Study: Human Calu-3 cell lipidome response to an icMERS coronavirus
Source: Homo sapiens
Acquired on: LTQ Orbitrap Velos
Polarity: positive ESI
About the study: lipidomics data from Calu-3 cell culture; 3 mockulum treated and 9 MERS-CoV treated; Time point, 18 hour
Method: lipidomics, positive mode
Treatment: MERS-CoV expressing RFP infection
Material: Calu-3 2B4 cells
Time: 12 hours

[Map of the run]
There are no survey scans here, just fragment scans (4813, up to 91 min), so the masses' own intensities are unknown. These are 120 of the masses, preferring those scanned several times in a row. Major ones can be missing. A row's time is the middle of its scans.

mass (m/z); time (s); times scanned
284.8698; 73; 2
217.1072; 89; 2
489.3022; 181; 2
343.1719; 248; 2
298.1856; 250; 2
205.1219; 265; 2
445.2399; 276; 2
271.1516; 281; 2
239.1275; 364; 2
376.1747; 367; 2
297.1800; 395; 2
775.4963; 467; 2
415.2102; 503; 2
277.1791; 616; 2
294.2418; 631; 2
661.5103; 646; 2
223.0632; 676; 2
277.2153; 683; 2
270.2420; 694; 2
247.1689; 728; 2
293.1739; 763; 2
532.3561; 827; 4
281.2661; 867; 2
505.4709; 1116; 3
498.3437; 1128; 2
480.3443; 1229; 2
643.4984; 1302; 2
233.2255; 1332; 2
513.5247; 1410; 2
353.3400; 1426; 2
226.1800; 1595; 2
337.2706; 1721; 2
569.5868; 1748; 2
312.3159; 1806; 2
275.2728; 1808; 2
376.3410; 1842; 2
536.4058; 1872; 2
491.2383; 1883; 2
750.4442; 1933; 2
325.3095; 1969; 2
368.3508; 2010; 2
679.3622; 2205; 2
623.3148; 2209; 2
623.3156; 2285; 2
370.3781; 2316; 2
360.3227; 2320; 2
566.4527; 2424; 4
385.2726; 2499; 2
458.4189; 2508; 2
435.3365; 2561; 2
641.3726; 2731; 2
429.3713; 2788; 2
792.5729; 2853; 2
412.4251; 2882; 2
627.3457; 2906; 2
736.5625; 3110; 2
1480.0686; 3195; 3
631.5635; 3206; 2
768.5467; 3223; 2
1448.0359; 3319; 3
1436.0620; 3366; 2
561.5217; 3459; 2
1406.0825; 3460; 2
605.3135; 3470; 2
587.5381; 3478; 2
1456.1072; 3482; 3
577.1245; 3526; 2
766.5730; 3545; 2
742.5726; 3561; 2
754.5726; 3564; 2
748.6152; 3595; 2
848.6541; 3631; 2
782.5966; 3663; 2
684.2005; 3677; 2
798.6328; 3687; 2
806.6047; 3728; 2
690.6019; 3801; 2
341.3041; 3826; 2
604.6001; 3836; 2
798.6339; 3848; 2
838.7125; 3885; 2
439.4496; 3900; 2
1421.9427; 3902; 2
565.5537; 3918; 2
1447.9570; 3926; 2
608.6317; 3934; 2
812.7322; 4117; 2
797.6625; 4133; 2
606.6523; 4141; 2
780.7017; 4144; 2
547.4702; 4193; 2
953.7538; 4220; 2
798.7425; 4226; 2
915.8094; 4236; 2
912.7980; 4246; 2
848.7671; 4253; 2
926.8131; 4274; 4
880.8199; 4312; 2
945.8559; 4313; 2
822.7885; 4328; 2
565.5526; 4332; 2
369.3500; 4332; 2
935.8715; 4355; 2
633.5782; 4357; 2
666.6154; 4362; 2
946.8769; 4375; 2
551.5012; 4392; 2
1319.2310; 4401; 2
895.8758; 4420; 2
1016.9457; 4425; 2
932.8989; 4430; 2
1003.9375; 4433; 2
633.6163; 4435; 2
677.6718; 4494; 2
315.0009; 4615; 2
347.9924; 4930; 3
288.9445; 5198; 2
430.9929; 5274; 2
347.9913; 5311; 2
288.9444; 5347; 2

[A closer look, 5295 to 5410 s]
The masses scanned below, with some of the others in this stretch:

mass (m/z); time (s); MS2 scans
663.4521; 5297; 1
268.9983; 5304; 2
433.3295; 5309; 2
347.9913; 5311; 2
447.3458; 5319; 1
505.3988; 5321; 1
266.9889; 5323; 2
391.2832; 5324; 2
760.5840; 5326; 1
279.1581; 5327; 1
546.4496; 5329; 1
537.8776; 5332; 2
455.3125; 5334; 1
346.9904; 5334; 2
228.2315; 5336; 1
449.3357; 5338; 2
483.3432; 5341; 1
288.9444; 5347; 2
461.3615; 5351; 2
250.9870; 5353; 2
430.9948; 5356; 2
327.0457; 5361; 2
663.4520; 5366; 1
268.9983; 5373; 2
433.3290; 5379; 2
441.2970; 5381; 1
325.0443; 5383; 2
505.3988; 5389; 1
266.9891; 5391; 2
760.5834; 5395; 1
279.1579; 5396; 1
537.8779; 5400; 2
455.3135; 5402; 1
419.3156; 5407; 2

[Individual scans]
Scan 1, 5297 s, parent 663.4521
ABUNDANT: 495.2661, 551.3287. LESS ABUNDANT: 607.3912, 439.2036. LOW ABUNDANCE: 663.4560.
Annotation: Tentatively Tris(2,4-di-tert-butylphenyl)phosphate, CC(C)(C)c1ccc(OP(=O)(Oc2ccc(C(C)(C)C)cc2C(C)(C)C)Oc2ccc(C(C)(C)C)cc2C(C)(C)C)c(C(C)(C)C)c1 (C42H63O4P, [M+H]+).
Candidates for C42H63O4P [M+H]+, with the chance of each: Tris(2,4-di-tert-butylphenyl)phosphate, CC(C)(C)c1ccc(OP(=O)(Oc2ccc(C(C)(C)C)cc2C(C)(C)C)Oc2ccc(C(C)(C)C)cc2C(C)(C)C)c(C(C)(C)C)c1: 54%; tris(3,5-ditert-butylphenyl) phosphate, CC(C)(C)c1cc(OP(=O)(Oc2cc(C(C)(C)C)cc(C(C)(C)C)c2)Oc2cc(C(C)(C)C)cc(C(C)(C)C)c2)cc(C(C)(C)C)c1: 4%; none of these: 42%
Peak formulas, by exact mass: m/z 439.2036 C26H32O4P+; m/z 495.2661 C30H40O4P+; m/z 551.3287 C34H48O4P+; m/z 607.3912 C38H56O4P+ loss of C4H8; m/z 663.4560 C42H64O4P+ precursor

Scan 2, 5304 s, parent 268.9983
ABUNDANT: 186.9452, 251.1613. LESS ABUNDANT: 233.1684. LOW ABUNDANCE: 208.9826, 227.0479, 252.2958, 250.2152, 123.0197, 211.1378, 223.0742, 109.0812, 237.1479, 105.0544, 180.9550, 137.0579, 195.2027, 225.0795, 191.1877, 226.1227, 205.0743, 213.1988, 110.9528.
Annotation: Reads as salt cluster ion (C6H9O6Na4+). This scan alone may not settle the call.

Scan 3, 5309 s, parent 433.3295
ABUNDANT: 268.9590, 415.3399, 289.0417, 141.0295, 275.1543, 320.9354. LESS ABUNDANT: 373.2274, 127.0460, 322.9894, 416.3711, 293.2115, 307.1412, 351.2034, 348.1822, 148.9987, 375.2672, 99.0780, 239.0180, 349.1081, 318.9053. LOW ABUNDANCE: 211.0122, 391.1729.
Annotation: Ion formula probably C27H45O4+. Much of the strong signal is not assigned to this ion.

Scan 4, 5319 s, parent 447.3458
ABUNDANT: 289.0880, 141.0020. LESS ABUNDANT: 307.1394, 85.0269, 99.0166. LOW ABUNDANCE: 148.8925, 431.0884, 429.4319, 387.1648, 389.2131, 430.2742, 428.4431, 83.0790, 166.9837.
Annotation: Ion formula probably C28H47O4+. This scan alone may not settle the call. Much of the strong signal is not assigned to this ion.

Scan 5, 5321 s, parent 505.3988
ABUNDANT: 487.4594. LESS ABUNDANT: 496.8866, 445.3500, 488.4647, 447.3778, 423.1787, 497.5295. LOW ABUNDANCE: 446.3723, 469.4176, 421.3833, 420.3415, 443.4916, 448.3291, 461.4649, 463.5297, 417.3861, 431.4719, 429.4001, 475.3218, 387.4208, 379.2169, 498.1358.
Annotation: Ion formula probably C30H53N2O4+. This scan alone may not settle the call. Much of the strong signal is not assigned to this ion.

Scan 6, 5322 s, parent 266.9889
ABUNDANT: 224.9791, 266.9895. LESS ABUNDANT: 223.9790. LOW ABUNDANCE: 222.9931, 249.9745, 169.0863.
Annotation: Reads as inorganic or metal-containing ion.

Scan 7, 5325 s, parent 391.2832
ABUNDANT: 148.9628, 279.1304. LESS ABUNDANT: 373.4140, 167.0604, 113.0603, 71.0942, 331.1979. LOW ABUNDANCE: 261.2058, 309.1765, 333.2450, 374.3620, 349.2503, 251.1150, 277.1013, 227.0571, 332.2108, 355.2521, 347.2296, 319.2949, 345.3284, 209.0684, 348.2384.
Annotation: Ion formula probably C24H39O4+. Much of the strong signal is not assigned to this ion.

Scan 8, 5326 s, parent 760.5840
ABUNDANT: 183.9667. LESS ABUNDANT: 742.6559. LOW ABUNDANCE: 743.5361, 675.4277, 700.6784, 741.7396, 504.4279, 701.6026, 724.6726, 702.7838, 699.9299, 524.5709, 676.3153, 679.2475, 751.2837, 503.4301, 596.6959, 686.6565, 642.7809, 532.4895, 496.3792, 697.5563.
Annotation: Ion formula probably C42H83NO8P+. This scan alone may not settle the call. Much of the strong signal is not assigned to this ion.

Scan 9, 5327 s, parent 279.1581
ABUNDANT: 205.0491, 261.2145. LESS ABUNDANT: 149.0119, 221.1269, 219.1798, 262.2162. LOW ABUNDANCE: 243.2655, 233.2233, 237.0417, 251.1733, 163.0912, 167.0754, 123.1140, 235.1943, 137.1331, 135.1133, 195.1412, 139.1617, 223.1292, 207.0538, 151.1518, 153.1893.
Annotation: The ion is C16H23O4+. This scan alone may not settle the call. Much of the strong signal is not assigned to this ion.

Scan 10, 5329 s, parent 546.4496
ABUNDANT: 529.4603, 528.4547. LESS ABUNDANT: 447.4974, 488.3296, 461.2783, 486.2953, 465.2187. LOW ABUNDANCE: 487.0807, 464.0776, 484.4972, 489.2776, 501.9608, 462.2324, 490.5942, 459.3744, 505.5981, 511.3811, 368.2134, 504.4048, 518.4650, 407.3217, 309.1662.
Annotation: Ion formula probably C34H60NO4+. This scan alone may not settle the call. Much of the strong signal is not assigned to this ion.

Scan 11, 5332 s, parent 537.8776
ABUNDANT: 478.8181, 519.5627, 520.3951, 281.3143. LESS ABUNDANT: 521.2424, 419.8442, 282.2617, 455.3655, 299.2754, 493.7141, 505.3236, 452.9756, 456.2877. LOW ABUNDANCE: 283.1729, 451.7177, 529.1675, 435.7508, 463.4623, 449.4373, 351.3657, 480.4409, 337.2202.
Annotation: Reads as inorganic or metal-containing ion. This scan alone may not settle the call.

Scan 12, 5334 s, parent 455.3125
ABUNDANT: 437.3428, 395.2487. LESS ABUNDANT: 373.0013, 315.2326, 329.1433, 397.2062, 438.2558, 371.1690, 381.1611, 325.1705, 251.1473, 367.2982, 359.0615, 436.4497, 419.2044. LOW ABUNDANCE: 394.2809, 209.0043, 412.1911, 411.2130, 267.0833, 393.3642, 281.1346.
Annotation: Ion formula probably C27H44NaO4+. This scan alone may not settle the call.

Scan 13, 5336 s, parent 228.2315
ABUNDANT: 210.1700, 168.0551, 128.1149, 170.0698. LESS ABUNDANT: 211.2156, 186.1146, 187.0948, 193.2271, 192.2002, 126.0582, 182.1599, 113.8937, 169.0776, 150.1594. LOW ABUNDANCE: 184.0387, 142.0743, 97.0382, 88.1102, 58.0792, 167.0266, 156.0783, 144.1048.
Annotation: Ion formula probably C14H30NO+. Much of the strong signal is not assigned to this ion.

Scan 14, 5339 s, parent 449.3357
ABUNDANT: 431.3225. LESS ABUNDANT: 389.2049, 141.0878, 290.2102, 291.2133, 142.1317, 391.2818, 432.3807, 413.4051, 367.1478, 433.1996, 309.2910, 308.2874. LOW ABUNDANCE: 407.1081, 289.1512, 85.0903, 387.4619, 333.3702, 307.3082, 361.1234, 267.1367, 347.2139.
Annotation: Ion formula probably C26H45N2O4+. This scan alone may not settle the call.

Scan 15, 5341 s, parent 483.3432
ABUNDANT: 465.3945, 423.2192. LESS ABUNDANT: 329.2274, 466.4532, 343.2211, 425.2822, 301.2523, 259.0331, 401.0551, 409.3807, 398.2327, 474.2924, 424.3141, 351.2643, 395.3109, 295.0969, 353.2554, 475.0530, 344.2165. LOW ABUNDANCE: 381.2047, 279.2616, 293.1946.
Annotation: Ion formula probably C29H48NaO4+. This ion alone may not settle the call.

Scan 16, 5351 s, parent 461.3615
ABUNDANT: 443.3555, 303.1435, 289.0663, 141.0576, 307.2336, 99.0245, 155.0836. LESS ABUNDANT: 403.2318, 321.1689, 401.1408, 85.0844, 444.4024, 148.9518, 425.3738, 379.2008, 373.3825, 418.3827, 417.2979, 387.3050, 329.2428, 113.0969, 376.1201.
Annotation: Ion formula probably C29H49O4+. This scan alone may not settle the call. Much of the strong signal is not assigned to this ion.

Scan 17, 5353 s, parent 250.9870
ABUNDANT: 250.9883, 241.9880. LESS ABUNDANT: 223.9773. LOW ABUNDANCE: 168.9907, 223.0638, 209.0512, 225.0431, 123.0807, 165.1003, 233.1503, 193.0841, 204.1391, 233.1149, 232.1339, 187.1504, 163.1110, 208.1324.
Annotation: Reads as inorganic or metal-containing ion.

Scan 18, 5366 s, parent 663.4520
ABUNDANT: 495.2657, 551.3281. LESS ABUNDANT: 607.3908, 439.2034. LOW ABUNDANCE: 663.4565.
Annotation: Tentatively Tris(2,4-di-tert-butylphenyl)phosphate, CC(C)(C)c1ccc(OP(=O)(Oc2ccc(C(C)(C)C)cc2C(C)(C)C)Oc2ccc(C(C)(C)C)cc2C(C)(C)C)c(C(C)(C)C)c1 (C42H63O4P, [M+H]+). Class: Organic phosphoric acids and derivatives.
Candidates for C42H63O4P [M+H]+, with the chance of each: Tris(2,4-di-tert-butylphenyl)phosphate, CC(C)(C)c1ccc(OP(=O)(Oc2ccc(C(C)(C)C)cc2C(C)(C)C)Oc2ccc(C(C)(C)C)cc2C(C)(C)C)c(C(C)(C)C)c1: 54%; tris(3,5-ditert-butylphenyl) phosphate, CC(C)(C)c1cc(OP(=O)(Oc2cc(C(C)(C)C)cc(C(C)(C)C)c2)Oc2cc(C(C)(C)C)cc(C(C)(C)C)c2)cc(C(C)(C)C)c1: 4%; none of these: 42%
Peak formulas, by exact mass: m/z 439.2034 C26H32O4P+; m/z 495.2657 C30H40O4P+; m/z 551.3281 C34H48O4P+; m/z 607.3908 C38H56O4P+ loss of C4H8; m/z 663.4565 C42H64O4P+ precursor

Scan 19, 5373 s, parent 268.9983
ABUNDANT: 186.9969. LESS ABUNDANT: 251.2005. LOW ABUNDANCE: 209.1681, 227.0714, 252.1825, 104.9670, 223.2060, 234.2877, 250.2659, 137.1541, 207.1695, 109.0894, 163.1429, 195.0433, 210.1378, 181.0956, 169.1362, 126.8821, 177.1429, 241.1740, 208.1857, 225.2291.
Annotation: Reads as salt cluster ion (C6H9O6Na4+). This scan alone may not settle the call.

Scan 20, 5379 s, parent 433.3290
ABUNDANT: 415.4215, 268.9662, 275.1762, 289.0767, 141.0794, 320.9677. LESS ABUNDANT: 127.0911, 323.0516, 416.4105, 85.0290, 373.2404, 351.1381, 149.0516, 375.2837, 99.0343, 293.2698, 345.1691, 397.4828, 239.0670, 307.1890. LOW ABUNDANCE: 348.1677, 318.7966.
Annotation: Ion formula probably C27H45O4+. This scan alone may not settle the call. Much of the strong signal is not assigned to this ion.

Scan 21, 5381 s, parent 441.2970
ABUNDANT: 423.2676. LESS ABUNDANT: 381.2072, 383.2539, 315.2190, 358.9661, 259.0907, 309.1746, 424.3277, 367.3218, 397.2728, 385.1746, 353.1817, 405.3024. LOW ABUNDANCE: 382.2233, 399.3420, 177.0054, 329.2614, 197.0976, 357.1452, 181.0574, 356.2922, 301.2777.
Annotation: Ion formula probably C26H42NaO4+. This ion alone may not settle the call. Much of the strong signal is not assigned to this ion.

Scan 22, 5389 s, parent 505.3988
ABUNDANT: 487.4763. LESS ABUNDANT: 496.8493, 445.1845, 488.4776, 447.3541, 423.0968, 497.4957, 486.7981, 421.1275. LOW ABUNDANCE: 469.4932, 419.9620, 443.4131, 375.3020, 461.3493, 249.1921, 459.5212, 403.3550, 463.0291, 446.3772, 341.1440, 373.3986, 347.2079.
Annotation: Ion formula probably C30H53N2O4+. This scan alone may not settle the call. Much of the strong signal is not assigned to this ion.

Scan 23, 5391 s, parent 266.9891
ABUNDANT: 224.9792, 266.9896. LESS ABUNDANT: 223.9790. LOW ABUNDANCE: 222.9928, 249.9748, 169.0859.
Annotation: Reads as inorganic or metal-containing ion.

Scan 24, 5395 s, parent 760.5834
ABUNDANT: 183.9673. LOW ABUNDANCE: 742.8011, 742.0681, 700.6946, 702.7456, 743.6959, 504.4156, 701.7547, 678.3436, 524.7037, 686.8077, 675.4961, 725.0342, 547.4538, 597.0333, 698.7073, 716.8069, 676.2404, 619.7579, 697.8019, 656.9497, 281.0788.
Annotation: Ion formula probably C42H83NO8P+. This scan alone may not settle the call. Much of the strong signal is not assigned to this ion.

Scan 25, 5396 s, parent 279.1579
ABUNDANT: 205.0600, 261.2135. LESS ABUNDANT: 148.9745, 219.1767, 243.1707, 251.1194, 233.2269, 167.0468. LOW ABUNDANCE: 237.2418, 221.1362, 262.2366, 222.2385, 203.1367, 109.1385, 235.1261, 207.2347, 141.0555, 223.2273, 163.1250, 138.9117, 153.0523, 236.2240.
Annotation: The ion is C16H23O4+. This scan alone may not settle the call. Much of the strong signal is not assigned to this ion.

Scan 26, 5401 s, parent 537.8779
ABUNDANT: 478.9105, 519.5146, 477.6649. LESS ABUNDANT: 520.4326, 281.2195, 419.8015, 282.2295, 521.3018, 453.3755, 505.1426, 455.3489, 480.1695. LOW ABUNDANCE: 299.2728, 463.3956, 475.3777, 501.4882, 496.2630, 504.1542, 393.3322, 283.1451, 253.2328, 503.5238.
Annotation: Reads as inorganic or metal-containing ion. This scan alone may not settle the call.

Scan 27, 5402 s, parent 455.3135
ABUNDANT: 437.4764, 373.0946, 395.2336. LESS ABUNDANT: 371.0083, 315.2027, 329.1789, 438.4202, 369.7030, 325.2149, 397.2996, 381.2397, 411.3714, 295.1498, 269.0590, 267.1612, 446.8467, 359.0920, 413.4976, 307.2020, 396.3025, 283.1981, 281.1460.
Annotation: Ion formula probably C27H44NaO4+. This scan alone may not settle the call.

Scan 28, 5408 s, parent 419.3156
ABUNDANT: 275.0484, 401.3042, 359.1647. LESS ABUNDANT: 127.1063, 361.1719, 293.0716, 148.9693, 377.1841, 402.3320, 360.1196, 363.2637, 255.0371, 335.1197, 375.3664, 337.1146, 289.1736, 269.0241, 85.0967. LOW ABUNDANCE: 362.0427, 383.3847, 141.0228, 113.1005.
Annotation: The ion is C26H43O4+. This scan alone may not settle the call. Much of the strong signal is not assigned to this ion.

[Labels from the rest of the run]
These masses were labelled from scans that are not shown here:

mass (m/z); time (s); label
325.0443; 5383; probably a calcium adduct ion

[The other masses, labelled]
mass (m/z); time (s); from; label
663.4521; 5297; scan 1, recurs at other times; tentatively Tris(2,4-di-tert-butylphenyl)phosphate, C42H63O4P [M+H]+, usually a lab contaminant (perhaps background, or a peak's tail)
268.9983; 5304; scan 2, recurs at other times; probably a salt cluster ion (perhaps background, or a peak's tail)
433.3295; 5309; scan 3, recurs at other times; tentatively C27H45O4+ (the spectrum may be mixed) (perhaps background, or a peak's tail)
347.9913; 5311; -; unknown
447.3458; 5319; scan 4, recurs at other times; tentatively C28H47O4+ (the spectrum may be mixed) (perhaps background, or a peak's tail)
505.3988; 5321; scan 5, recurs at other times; tentatively C30H53N2O4+ (the spectrum may be mixed) (perhaps background, or a peak's tail)
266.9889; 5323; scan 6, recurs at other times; probably an inorganic or metal-containing ion (perhaps background, or a peak's tail)
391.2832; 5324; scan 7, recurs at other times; tentatively C24H39O4+ (the spectrum may be mixed) (perhaps background, or a peak's tail)
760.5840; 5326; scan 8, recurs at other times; tentatively C42H83NO8P+ (the spectrum may be mixed) (perhaps background, or a peak's tail)
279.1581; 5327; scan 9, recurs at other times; probably C16H23O4+ (the spectrum may be mixed) (perhaps background, or a peak's tail)
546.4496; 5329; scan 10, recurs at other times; tentatively C34H60NO4+ (the spectrum may be mixed) (perhaps background, or a peak's tail)
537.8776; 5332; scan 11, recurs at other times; probably an inorganic or metal-containing ion (perhaps background, or a peak's tail)
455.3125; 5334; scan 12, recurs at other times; tentatively C27H44NaO4+ (perhaps background, or a peak's tail)
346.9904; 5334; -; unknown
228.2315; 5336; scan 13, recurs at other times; tentatively C14H30NO+ (the spectrum may be mixed) (perhaps background, or a peak's tail)
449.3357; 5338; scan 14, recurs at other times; tentatively C26H45N2O4+ (perhaps background, or a peak's tail)
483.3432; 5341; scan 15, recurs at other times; tentatively C29H48NaO4+ (perhaps background, or a peak's tail)
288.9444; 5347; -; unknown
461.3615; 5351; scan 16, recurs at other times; tentatively C29H49O4+ (the spectrum may be mixed) (perhaps background, or a peak's tail)
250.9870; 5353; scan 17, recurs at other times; probably an inorganic or metal-containing ion (perhaps background, or a peak's tail)
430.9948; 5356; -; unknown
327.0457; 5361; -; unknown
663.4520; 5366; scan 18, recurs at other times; tentatively Tris(2,4-di-tert-butylphenyl)phosphate, C42H63O4P [M+H]+, usually a lab contaminant (perhaps background, or a peak's tail)
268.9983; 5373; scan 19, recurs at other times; probably a salt cluster ion (perhaps background, or a peak's tail)
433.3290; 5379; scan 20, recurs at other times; tentatively C27H45O4+ (the spectrum may be mixed) (perhaps background, or a peak's tail)
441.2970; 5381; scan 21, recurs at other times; tentatively C26H42NaO4+ (the spectrum may be mixed) (perhaps background, or a peak's tail)
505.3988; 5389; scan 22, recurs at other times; tentatively C30H53N2O4+ (the spectrum may be mixed) (perhaps background, or a peak's tail)
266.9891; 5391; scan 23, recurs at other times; probably an inorganic or metal-containing ion (perhaps background, or a peak's tail)
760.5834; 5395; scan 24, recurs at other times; tentatively C42H83NO8P+ (the spectrum may be mixed) (perhaps background, or a peak's tail)
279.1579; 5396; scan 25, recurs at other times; probably C16H23O4+ (the spectrum may be mixed) (perhaps background, or a peak's tail)
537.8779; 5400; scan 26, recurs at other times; probably an inorganic or metal-containing ion (perhaps background, or a peak's tail)
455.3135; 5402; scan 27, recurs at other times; tentatively C27H44NaO4+ (perhaps background, or a peak's tail)
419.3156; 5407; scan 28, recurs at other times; probably C26H43O4+ (the spectrum may be mixed) (perhaps background, or a peak's tail)